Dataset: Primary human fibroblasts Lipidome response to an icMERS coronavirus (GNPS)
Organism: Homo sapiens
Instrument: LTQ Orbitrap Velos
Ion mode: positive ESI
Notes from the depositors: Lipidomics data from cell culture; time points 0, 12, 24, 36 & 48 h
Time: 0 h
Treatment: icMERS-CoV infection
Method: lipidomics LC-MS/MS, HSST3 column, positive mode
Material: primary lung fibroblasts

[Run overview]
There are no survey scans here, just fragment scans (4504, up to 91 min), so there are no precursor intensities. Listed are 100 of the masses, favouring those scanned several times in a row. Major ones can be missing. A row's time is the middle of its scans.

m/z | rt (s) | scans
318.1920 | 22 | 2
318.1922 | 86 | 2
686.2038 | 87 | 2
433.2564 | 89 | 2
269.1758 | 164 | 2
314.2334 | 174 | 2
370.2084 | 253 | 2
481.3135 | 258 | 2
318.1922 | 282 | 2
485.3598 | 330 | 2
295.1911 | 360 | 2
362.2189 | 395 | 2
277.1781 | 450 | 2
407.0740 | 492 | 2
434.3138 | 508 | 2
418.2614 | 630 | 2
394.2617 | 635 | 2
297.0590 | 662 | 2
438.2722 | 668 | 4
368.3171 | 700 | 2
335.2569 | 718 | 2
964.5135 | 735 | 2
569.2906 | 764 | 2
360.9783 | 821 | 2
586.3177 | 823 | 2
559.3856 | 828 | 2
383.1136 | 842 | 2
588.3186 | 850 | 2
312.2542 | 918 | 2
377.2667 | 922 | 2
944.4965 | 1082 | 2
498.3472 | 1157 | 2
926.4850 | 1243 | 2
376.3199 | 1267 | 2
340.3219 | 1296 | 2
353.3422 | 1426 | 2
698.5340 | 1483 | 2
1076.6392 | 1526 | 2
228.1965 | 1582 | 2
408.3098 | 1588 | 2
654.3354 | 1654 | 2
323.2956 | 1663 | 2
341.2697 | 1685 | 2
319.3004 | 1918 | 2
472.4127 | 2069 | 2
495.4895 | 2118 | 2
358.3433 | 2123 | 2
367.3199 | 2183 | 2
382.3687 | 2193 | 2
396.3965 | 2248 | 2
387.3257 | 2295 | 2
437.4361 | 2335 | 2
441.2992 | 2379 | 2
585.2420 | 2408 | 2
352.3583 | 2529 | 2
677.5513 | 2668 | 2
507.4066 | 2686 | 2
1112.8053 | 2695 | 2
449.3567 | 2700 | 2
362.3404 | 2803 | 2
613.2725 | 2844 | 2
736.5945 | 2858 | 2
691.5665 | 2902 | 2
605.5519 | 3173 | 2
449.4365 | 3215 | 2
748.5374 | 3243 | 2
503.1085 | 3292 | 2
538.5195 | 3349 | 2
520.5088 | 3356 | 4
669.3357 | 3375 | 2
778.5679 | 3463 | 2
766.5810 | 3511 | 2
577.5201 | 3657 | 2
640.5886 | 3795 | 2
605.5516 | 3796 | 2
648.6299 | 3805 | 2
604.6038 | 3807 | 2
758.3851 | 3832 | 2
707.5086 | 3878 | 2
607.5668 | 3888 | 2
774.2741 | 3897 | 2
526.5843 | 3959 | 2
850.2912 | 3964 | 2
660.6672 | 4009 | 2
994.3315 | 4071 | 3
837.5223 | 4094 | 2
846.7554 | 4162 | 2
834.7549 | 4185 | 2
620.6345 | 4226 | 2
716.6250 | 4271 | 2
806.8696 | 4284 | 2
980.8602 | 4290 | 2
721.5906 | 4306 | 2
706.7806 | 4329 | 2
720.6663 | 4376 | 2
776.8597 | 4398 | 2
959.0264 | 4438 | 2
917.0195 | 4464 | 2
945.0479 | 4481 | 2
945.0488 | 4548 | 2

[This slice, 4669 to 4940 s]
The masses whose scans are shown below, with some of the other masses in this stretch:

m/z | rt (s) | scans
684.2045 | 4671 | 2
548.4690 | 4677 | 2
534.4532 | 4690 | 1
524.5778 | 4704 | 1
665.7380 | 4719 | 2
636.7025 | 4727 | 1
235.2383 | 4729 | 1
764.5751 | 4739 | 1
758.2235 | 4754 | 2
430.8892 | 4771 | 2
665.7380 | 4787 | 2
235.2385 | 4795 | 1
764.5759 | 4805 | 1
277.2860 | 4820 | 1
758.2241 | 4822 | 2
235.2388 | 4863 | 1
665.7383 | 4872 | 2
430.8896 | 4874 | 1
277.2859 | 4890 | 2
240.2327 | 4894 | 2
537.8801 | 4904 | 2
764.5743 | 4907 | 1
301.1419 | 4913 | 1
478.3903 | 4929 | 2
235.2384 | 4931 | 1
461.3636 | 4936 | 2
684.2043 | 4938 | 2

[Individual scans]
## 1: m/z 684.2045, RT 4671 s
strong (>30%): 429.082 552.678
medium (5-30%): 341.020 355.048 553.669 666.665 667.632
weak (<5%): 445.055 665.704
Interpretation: Likely siloxane background ion. This scan alone may not settle the call. Confidence 0.93.

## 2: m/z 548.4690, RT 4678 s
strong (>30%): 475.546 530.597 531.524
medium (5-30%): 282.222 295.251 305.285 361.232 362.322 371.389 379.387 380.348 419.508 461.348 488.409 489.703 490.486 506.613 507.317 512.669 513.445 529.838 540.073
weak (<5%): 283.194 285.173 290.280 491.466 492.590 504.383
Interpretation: Ion formula probably C34H62NO4+. This scan alone may not settle the call. Much of the strong signal is not assigned to this ion.

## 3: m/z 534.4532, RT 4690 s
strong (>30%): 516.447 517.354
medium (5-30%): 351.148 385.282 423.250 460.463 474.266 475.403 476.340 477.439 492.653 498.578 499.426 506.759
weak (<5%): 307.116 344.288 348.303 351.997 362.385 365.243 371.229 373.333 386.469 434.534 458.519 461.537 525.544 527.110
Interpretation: Ion formula probably C33H60NO4+.

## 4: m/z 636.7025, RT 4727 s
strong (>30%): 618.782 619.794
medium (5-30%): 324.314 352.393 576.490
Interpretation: Ion formula probably C43H90NO+.

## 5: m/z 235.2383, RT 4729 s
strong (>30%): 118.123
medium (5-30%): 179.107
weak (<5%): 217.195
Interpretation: Ion formula probably C12H31N2O2+. This spectrum alone may not be enough to confirm it. Confidence 0.77.

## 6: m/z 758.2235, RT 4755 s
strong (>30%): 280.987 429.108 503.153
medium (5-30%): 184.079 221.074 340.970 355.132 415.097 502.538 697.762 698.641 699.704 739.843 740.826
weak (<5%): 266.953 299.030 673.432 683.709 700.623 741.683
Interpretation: Likely siloxane background ion. This scan alone may not settle the call. Confidence 0.93.

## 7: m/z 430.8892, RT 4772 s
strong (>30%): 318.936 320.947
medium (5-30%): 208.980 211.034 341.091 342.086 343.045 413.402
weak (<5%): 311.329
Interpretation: Likely inorganic or metal-containing ion. Confidence 0.80.

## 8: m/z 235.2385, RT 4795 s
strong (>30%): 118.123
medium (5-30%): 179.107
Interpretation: Composition C12H31N2O2+; not identified further. Confidence 0.97.

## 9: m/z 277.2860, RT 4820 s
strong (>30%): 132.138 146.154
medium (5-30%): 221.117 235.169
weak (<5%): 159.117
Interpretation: Low-mass fragments fit 146.154 C8H20NO+, 132.138 C7H18NO+. No confident formula. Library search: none.

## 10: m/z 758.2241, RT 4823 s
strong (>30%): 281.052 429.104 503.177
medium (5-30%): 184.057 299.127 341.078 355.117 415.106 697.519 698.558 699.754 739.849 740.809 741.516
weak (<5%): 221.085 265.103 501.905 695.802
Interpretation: Likely siloxane background ion. This scan alone may not settle the call. Confidence 0.93.

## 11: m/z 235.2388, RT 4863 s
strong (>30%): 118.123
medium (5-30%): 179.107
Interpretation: Ion formula probably C12H31N2O2+. This spectrum alone may not be enough to confirm it. Confidence 0.76.

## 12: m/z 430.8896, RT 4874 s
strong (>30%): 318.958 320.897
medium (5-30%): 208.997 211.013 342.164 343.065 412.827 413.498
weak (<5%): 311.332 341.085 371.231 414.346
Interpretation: Likely inorganic or metal-containing ion. This scan alone may not settle the call. Confidence 0.67.

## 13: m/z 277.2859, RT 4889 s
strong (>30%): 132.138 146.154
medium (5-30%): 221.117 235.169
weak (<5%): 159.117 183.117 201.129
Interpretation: Low-mass fragments fit 146.154 C8H20NO+, 132.138 C7H18NO+. No confident formula. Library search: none.

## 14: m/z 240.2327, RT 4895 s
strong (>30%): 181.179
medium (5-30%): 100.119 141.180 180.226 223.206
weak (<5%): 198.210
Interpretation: Mass differences fit NH3 to 223.206. Ion formula probably C15H30NO+. Much of the strong signal is not assigned to this ion.

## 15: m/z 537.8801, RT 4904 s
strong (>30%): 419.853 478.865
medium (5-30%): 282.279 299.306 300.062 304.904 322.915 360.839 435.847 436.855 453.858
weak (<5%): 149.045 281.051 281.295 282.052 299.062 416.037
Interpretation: Likely inorganic or metal-containing ion. Confidence 0.80.

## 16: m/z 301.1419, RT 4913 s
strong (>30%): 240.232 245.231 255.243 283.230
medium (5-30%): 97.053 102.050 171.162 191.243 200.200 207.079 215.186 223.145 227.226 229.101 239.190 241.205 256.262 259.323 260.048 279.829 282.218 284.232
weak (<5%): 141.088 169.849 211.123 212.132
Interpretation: Ion formula probably C16H22NaO4+.

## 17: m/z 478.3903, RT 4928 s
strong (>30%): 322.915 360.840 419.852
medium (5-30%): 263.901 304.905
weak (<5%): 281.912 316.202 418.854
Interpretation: Ion formula probably C29H52NO4+. This scan alone may not settle the call. Much of the strong signal is not assigned to this ion.

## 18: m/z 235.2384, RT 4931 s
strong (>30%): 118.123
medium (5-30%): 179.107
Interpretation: Composition C12H31N2O2+; not identified further. Confidence 0.97.

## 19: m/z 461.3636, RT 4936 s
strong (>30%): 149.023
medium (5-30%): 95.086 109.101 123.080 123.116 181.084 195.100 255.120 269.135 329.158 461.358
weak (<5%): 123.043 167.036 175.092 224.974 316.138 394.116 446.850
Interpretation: Ion formula probably C29H49O4+. This scan alone may not settle the call. Confidence 0.73.
Candidates for C29H48O4 [M+H]+, with the chance of each: 0.08 1-O-decyl 2-O-undecyl benzene-1,2-dicarboxylate, CCCCCCCCCCCOC(=O)c1ccccc1C(=O)OCCCCCCCCCC; 0.04 1-O-decyl 2-O-(9-methyldecyl) benzene-1,2-dicarboxylate, CCCCCCCCCCOC(=O)c1ccccc1C(=O)OCCCCCCCCC(C)C; 0.88 other

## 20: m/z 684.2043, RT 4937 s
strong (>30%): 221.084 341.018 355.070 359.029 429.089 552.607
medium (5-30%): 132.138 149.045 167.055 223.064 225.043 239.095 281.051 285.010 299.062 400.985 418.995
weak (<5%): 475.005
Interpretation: Likely siloxane background ion. Confidence 0.95.

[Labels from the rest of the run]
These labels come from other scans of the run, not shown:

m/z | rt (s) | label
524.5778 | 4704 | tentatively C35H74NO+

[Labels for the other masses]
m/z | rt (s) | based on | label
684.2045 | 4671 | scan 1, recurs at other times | probably a siloxane background ion (perhaps background, or a peak's tail)
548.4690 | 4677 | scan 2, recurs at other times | tentatively C34H62NO4+ (the spectrum may be mixed) (perhaps background, or a peak's tail)
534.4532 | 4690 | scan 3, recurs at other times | tentatively C33H60NO4+ (perhaps background, or a peak's tail)
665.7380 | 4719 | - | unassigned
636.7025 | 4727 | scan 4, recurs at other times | tentatively C43H90NO+ (perhaps background, or a peak's tail)
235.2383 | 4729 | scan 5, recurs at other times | tentatively C12H31N2O2+ (perhaps background, or a peak's tail)
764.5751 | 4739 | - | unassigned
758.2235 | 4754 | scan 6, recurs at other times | probably a siloxane background ion (perhaps background, or a peak's tail)
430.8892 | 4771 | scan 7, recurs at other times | probably an inorganic or metal-containing ion (perhaps background, or a peak's tail)
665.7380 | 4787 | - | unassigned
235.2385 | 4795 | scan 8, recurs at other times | C12H31N2O2+ (perhaps background, or a peak's tail)
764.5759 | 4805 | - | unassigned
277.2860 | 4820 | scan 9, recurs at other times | unassigned (perhaps background, or a peak's tail)
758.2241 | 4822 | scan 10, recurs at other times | probably a siloxane background ion (perhaps background, or a peak's tail)
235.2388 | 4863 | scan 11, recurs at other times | tentatively C12H31N2O2+ (perhaps background, or a peak's tail)
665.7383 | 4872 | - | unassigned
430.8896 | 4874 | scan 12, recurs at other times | probably an inorganic or metal-containing ion (perhaps background, or a peak's tail)
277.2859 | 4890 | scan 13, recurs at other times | unassigned (perhaps background, or a peak's tail)
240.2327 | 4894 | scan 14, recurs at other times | tentatively C15H30NO+ (the spectrum may be mixed) (perhaps background, or a peak's tail)
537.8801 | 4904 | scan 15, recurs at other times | probably an inorganic or metal-containing ion (perhaps background, or a peak's tail)
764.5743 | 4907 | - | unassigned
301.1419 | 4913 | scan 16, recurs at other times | tentatively C16H22NaO4+ (perhaps background, or a peak's tail)
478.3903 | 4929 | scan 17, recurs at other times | tentatively C29H52NO4+ (the spectrum may be mixed) (perhaps background, or a peak's tail)
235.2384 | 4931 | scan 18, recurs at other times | C12H31N2O2+ (perhaps background, or a peak's tail)
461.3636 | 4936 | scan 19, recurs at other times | tentatively C29H49O4+ (perhaps background, or a peak's tail)
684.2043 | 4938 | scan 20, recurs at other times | probably a siloxane background ion (perhaps background, or a peak's tail)